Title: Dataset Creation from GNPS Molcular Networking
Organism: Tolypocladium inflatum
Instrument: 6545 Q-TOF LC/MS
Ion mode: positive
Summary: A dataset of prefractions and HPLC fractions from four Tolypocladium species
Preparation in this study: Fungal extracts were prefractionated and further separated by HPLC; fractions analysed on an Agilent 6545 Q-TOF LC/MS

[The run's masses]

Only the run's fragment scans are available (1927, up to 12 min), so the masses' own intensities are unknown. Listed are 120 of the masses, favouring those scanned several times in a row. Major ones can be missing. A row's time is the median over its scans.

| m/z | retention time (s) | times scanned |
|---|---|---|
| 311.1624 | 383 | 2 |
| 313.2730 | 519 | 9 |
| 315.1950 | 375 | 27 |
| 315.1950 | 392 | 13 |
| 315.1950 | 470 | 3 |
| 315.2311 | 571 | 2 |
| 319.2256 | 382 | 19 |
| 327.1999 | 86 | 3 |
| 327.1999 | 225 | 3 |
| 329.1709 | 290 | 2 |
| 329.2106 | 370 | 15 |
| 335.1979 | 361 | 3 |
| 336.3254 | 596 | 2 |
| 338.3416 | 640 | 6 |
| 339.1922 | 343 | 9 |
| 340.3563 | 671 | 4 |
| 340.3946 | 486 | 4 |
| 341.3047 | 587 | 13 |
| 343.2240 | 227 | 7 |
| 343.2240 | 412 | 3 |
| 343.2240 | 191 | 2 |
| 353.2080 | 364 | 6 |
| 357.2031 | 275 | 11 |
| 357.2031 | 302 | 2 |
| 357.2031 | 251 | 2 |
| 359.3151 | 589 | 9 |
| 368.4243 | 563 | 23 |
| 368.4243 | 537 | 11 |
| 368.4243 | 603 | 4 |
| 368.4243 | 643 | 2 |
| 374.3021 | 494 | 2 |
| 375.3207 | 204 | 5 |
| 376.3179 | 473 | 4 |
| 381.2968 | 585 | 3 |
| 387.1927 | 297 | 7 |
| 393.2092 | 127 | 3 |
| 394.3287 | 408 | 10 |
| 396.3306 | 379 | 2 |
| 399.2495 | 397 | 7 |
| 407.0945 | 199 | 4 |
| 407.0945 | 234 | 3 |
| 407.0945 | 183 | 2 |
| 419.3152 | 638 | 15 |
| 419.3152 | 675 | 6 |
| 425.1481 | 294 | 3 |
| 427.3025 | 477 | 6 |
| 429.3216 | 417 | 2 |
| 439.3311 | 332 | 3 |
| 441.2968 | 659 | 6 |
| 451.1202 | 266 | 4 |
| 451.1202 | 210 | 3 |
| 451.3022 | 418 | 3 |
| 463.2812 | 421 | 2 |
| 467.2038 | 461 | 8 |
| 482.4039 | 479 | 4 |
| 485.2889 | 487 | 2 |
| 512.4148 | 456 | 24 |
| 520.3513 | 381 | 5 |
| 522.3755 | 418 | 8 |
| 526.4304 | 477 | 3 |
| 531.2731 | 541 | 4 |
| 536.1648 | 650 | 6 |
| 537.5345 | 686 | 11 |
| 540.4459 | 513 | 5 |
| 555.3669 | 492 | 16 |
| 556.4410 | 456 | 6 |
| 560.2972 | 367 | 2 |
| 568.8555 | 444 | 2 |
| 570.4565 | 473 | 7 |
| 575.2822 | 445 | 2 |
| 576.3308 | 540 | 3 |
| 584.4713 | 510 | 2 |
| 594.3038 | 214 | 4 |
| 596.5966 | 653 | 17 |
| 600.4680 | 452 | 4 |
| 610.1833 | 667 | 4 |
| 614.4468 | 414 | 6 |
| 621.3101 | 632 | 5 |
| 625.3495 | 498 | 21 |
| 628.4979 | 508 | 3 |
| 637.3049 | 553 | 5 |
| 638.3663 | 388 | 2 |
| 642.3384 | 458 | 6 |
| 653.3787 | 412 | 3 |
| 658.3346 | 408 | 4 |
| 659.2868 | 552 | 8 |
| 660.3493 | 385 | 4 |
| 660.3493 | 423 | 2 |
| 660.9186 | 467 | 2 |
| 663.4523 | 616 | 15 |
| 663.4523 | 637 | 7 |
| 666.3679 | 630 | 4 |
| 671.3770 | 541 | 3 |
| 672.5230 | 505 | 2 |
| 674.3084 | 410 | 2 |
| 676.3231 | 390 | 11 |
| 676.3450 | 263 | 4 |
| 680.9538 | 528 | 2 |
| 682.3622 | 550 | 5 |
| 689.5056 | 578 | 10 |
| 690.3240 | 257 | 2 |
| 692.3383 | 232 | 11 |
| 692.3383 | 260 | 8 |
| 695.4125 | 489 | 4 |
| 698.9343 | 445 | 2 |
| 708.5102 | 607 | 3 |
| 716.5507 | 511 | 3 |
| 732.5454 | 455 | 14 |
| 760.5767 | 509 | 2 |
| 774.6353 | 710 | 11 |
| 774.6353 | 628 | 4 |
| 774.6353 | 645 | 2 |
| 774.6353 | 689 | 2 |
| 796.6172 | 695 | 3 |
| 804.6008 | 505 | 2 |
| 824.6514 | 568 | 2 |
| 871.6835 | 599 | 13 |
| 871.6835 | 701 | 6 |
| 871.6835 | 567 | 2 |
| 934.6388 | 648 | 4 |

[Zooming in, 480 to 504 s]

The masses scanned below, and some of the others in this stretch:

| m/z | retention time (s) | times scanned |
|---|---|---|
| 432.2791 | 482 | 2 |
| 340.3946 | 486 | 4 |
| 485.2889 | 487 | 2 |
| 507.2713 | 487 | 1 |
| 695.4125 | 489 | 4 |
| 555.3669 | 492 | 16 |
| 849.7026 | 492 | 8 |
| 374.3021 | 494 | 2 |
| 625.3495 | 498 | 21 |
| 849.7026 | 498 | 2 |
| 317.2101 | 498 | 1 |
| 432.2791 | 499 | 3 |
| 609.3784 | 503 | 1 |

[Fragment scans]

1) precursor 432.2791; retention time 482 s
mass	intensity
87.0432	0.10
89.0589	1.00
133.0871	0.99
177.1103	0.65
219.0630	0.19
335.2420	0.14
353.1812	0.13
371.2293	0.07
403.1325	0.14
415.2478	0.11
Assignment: Ion formula probably C18H42NO10+. This spectrum alone may not be enough to confirm it.

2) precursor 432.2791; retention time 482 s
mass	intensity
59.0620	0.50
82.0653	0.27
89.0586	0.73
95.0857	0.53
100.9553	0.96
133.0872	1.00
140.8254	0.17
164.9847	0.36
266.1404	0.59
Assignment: Small ions: 95.0857 C7H11+, 89.0586 C4H9O2+, 82.0653 C5H8N+. Possible markers: 89.0586 (polyethylene glycol unit).

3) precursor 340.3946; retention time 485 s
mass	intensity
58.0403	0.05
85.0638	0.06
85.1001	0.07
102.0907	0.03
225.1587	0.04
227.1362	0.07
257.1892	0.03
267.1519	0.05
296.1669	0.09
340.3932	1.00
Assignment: The ion is C23H50N+. This scan alone may not settle the call.

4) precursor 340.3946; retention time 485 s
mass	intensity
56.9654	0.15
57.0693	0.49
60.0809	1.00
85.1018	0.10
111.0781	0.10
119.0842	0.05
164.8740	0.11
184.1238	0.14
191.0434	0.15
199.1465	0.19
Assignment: Ion formula probably C23H50N+. (p = 0.68).
Assigned peaks:
57.0693: C4H9+
60.0809: C3H10N+
85.1018: C6H13+

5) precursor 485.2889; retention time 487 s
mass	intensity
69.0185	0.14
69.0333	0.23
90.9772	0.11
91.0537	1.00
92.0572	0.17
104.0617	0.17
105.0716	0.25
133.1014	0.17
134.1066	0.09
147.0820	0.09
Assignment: Likely CCCc1ccc(C2OC(C(O)CO)C3OC(c4ccc(CCC)cc4)OC(CCC)C3O2)cc1 (C29H40O6, [M+H]+). (p = 0.73).
Chance of each structure for C29H40O6 [M+H]+:
0.73 CCCc1ccc(C2OC(C(O)CO)C3OC(c4ccc(CCC)cc4)OC(CCC)C3O2)cc1
0.27 other
Assigned peaks:
69.0333: C4H5O+
91.0537: C7H7+ benzyl/tropylium
104.0617: C8H8+•
133.1014: C10H13+

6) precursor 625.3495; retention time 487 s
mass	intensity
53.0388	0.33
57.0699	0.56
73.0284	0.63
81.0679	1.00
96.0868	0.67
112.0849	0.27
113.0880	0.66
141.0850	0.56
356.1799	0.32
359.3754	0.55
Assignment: Small ions: 73.0284 C3H5O2+, 57.0699 C4H9+, 53.0388 C4H5+.

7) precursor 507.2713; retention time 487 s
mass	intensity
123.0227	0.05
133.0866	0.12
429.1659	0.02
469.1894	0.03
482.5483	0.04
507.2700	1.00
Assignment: Elutes with scan 5, and the two masses fit one molecule, C29H40O6, as [M+H]+ there and [M+Na]+ here. Tentatively CCCc1ccc(C2OC(C(O)CO)C3OC(c4ccc(CCC)cc4)OC(CCC)C3O2)cc1 (C29H40O6, [M+Na]+). Another ion of the same compound would help confirm this. (p = 0.67)

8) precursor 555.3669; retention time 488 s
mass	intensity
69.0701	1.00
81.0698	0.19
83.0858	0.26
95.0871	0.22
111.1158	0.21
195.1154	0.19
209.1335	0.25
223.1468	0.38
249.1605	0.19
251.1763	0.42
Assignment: Ion formula probably C34H51O6+. (p = 0.81).
Assigned peaks:
69.0701: C5H9+
81.0698: C6H9+
83.0858: C6H11+
111.1158: C8H15+
195.1154: C15H15+
209.1335: C16H17+
223.1468: C17H19+

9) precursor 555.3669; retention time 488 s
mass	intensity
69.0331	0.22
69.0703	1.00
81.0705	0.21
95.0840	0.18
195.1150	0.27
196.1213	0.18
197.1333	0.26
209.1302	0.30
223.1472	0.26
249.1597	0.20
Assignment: Ion formula probably C34H51O6+. (p = 0.79).
Assigned peaks:
69.0331: C4H5O+
69.0703: C5H9+
81.0705: C6H9+
197.1333: C15H17+
223.1472: C17H19+

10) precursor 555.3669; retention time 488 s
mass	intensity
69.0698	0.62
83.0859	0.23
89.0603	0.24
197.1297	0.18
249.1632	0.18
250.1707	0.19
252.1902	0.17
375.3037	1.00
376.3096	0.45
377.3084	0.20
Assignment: Ion formula probably C34H51O6+. (p = 0.81).
Assigned peaks:
69.0698: C5H9+
83.0859: C6H11+
249.1632: C19H21+
250.1707: C19H22+•
375.3037: C28H39+ (C6H12O6 lost)

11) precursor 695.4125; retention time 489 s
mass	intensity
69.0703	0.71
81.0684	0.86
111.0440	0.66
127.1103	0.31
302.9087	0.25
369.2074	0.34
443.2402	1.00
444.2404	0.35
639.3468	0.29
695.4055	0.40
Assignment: Small ions: 69.0703 C5H9+.

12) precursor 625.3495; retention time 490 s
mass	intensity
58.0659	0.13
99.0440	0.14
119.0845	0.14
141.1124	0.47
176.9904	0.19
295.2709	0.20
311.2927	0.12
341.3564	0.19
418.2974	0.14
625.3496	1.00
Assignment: Small ions: 119.0845 C9H11+, 58.0659 C3H8N+.

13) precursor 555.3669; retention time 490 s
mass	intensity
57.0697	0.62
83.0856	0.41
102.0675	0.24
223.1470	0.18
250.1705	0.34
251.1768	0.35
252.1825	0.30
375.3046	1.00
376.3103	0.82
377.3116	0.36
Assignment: Ion formula probably C34H51O6+. (p = 0.54).
Assigned peaks:
57.0697: C4H9+
83.0856: C6H11+
223.1470: C17H19+
250.1705: C19H22+•
375.3046: C28H39+ (C6H12O6 lost)
376.3103: C28H40+•

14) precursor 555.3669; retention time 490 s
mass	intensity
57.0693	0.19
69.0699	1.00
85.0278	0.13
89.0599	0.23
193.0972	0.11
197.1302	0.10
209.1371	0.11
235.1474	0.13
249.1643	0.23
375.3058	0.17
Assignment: Ion formula probably C34H51O6+. (p = 0.81).
Assigned peaks:
57.0693: C4H9+
69.0699: C5H9+
85.0278: C4H5O2+
209.1371: C9H21O5+
235.1474: C18H19+
249.1643: C19H21+
375.3058: C28H39+ (C6H12O6 lost)

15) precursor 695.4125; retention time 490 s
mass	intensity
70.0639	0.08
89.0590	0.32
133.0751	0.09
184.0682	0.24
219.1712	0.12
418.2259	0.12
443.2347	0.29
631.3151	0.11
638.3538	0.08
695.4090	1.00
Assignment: Small ions: 133.0751 C8H9N2+, 89.0590 C4H9O2+. Possible markers: 89.0590 (polyethylene glycol unit).

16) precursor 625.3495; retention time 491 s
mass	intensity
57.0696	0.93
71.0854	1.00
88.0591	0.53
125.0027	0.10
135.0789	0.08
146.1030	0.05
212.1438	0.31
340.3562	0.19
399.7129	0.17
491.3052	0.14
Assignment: Tentatively CC(C)CCCC(C)C1CCC2C3CC=C4CC(OP(=O)(O)OC5=C(O)C(C(O)CO)OC5=O)CCC4(C)C3CCC12C (C33H53O9P, [M+H]+). (p = 0.53).
Chance of each structure for C33H53O9P [M+H]+:
0.53 CC(C)CCCC(C)C1CCC2C3CC=C4CC(OP(=O)(O)OC5=C(O)C(C(O)CO)OC5=O)CCC4(C)C3CCC12C
0.47 other
Assigned peaks:
57.0696: C4H9+
71.0854: C5H11+

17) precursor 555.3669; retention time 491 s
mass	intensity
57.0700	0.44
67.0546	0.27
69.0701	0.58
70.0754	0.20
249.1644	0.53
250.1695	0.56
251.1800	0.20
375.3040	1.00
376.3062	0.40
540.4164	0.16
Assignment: Ion formula probably C34H51O6+. (p = 0.81).
Assigned peaks:
57.0700: C4H9+
67.0546: C5H7+
69.0701: C5H9+
249.1644: C19H21+
251.1800: C19H23+
375.3040: C28H39+ (C6H12O6 lost)

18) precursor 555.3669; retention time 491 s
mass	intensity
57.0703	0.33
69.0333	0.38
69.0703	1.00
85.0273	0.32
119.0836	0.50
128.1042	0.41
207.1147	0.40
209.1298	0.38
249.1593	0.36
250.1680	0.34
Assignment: Ion formula probably C34H51O6+. This scan alone may not settle the call.

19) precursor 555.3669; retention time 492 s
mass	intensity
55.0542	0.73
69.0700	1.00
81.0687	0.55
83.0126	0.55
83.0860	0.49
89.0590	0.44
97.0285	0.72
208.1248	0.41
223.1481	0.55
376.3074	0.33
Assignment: Ion formula probably C34H51O6+. (p = 0.79).
Assigned peaks:
55.0542: C4H7+
69.0700: C5H9+
83.0126: C4H3O2+
83.0860: C6H11+
97.0285: C5H5O2+
208.1248: C16H16+•
223.1481: C17H19+

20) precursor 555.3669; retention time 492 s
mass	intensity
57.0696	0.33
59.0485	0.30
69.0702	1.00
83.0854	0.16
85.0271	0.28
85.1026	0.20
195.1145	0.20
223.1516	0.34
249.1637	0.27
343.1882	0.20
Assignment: Small ions: 83.0854 C6H11+, 69.0702 C5H9+, 59.0485 C3H7O+, 57.0696 C4H9+.

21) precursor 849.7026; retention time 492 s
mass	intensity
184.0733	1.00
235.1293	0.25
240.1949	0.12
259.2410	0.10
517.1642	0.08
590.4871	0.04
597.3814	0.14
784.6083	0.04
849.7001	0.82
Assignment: Probably PC 39:0, C47H94NO8P, as [M+NH4]+. (p = 0.75).
Assigned peaks:
184.0733: C5H15NO4P+
235.1293: C9H19N2O5+
240.1949: C14H26NO2+
259.2410: C19H31+
590.4871: C33H69NO5P+
849.7001: C47H98N2O8P+ (precursor)

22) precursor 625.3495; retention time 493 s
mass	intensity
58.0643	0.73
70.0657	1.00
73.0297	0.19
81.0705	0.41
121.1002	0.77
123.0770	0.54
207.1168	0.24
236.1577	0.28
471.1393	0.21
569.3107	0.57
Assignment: Small ions: 121.1002 C9H13+, 81.0705 C6H9+, 70.0657 C4H8N+, 58.0643 C3H8N+. Possible markers: 70.0657 (proline immonium).

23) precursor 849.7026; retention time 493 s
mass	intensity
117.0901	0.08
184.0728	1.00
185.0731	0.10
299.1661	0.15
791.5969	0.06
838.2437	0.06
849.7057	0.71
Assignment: A weak lead: PC 39:0, C47H94NO8P, [M+NH4]+. (p = 0.63).
Assigned peaks:
117.0901: C6H13O2+
184.0728: C5H15NO4P+
849.7057: C47H98N2O8P+ (precursor)

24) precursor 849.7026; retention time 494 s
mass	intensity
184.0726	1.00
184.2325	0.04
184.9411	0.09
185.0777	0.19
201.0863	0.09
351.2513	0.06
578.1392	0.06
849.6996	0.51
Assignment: Ion formula probably C47H98N2O8P+. (p = 0.65).
Assigned peaks:
184.0726: C5H15NO4P+
201.0863: C8H13N2O4+
351.2513: C21H35O4+
849.6996: C47H98N2O8P+ (precursor)

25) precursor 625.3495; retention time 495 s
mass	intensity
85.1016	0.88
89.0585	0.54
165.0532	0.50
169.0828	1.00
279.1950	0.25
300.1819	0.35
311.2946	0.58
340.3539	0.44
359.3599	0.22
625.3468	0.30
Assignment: Small ions: 85.1016 C6H13+.

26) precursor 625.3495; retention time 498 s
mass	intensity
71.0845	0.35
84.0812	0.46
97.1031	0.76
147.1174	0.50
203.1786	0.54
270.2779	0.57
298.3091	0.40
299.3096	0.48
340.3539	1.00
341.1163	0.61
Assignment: Small ions: 147.1174 C11H15+, 84.0812 C5H10N+, 71.0845 C5H11+. Possible markers: 84.0812 (lysine or pipecolate immonium).

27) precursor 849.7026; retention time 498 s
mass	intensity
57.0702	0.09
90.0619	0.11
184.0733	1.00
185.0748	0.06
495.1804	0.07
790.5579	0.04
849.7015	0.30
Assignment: Ion formula probably C47H98N2O8P+. (p = 0.86).
Assigned peaks:
57.0702: C4H9+
184.0733: C5H15NO4P+
849.7015: C47H98N2O8P+ (precursor)

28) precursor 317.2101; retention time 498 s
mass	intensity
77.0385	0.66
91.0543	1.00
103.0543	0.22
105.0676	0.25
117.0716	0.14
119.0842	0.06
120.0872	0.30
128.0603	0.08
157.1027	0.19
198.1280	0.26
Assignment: Ion formula probably C20H29O3+. (p = 0.77).
Assigned peaks:
77.0385: C6H5+
91.0543: C7H7+
103.0543: C8H7+

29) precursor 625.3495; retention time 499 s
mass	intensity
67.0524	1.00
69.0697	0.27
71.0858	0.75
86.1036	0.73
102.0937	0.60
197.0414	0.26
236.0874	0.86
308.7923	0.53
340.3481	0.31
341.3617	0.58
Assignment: Small ions: 71.0858 C5H11+, 69.0697 C5H9+.

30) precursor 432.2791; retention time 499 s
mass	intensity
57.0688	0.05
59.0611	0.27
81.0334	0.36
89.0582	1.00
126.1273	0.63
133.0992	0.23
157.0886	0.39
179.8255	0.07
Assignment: Ion formula probably C18H42NO10+. This scan alone may not settle the call.

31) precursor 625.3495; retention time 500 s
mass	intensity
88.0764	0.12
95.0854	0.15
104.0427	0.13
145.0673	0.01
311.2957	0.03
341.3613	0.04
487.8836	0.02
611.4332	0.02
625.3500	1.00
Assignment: Small ions: 95.0854 C7H11+, 88.0764 C4H10NO+.

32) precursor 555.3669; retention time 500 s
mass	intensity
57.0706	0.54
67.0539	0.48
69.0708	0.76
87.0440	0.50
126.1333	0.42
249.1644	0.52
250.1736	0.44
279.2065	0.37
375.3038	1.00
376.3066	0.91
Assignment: Ion formula probably C34H51O6+.

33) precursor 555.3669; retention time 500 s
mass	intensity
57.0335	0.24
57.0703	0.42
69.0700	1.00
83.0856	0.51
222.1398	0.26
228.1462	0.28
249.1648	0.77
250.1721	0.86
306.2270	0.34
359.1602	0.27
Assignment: Ion formula probably C34H51O6+. (p = 0.54).
Assigned peaks:
57.0335: C3H5O+
57.0703: C4H9+
69.0700: C5H9+
83.0856: C6H11+
222.1398: C17H18+•
249.1648: C19H21+
250.1721: C19H22+•

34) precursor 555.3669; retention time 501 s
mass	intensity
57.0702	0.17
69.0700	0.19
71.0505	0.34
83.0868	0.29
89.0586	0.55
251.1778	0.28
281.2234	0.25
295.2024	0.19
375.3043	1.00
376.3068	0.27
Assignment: Ion formula probably C34H51O6+.

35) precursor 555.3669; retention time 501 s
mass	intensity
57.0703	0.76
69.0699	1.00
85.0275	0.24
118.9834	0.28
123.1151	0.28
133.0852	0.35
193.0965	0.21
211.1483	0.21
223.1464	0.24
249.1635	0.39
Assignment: Ion formula probably C34H51O6+. (p = 0.58).
Assigned peaks:
57.0703: C4H9+
69.0699: C5H9+
85.0275: C4H5O2+
211.1483: C16H19+
249.1635: C19H21+

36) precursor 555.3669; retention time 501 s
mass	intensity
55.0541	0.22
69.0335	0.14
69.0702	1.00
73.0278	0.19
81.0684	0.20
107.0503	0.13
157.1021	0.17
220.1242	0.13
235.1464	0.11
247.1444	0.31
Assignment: Ion formula probably C34H51O6+. This scan alone may not settle the call. (p = 0.78).
Assigned peaks:
55.0541: C4H7+
69.0335: C4H5O+
69.0702: C5H9+
73.0278: C3H5O2+
220.1242: C17H16+•
235.1464: C18H19+

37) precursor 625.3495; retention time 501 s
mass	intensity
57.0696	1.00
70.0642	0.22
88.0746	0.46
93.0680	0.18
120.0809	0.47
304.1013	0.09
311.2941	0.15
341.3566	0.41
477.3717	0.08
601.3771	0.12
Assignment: Small ions: 120.0809 C8H10N+, 88.0746 C4H10NO+, 70.0642 C4H8N+, 57.0696 C4H9+. Possible markers: 120.0809 (phenylalanine immonium), 70.0642 (proline immonium).

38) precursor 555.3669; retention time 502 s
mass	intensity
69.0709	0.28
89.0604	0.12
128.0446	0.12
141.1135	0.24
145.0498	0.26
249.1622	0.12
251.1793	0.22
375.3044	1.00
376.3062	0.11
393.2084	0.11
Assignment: The ion is C34H51O6+. (p = 0.92).
Assigned peaks:
145.0498: C6H9O4+
249.1622: C19H21+
251.1793: C19H23+
375.3044: C28H39+ (C6H12O6 lost)

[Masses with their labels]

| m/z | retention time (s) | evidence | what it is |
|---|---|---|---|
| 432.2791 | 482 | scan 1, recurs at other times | tentatively C18H42NO10+ (perhaps background, or a peak's tail) |
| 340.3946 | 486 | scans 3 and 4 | probably C23H50N+ |
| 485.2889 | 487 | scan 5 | likely CCCc1ccc(C2OC(C(O)CO)C3OC(c4ccc(CCC)cc4)OC(CCC)C3O2)cc1, C29H40O6 [M+H]+ |
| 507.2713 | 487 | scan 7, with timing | probably [M+Na]+ of the molecule that gives 485.2889 (C29H40O6) |
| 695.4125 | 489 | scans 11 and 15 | not assigned |
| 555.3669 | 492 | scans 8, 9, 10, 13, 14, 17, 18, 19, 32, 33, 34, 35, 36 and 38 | tentatively C34H51O6+ |
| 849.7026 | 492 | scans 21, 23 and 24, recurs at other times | likely PC 39:0, C47H94NO8P [M+NH4]+ (perhaps background, or a peak's tail) |
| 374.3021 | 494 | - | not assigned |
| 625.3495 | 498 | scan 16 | tentatively CC(C)CCCC(C)C1CCC2C3CC=C4CC(OP(=O)(O)OC5=C(O)C(C(O)CO)OC5=O)CCC4(C)C3CCC12C, C33H53O9P [M+H]+ |
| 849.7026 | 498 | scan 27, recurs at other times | tentatively C47H98N2O8P+ (perhaps background, or a peak's tail) |
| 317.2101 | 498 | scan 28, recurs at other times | tentatively C20H29O3+ (perhaps background, or a peak's tail) |
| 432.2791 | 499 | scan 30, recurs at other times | tentatively C18H42NO10+ (perhaps background, or a peak's tail) |
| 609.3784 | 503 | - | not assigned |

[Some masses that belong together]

- At 487 s, 2 masses probably come from one molecule, likely CCCc1ccc(C2OC(C(O)CO)C3OC(c4ccc(CCC)cc4)OC(CCC)C3O2)cc1 (C29H40O6): 485.2889 [M+H]+ and 507.2713 [M+Na]+.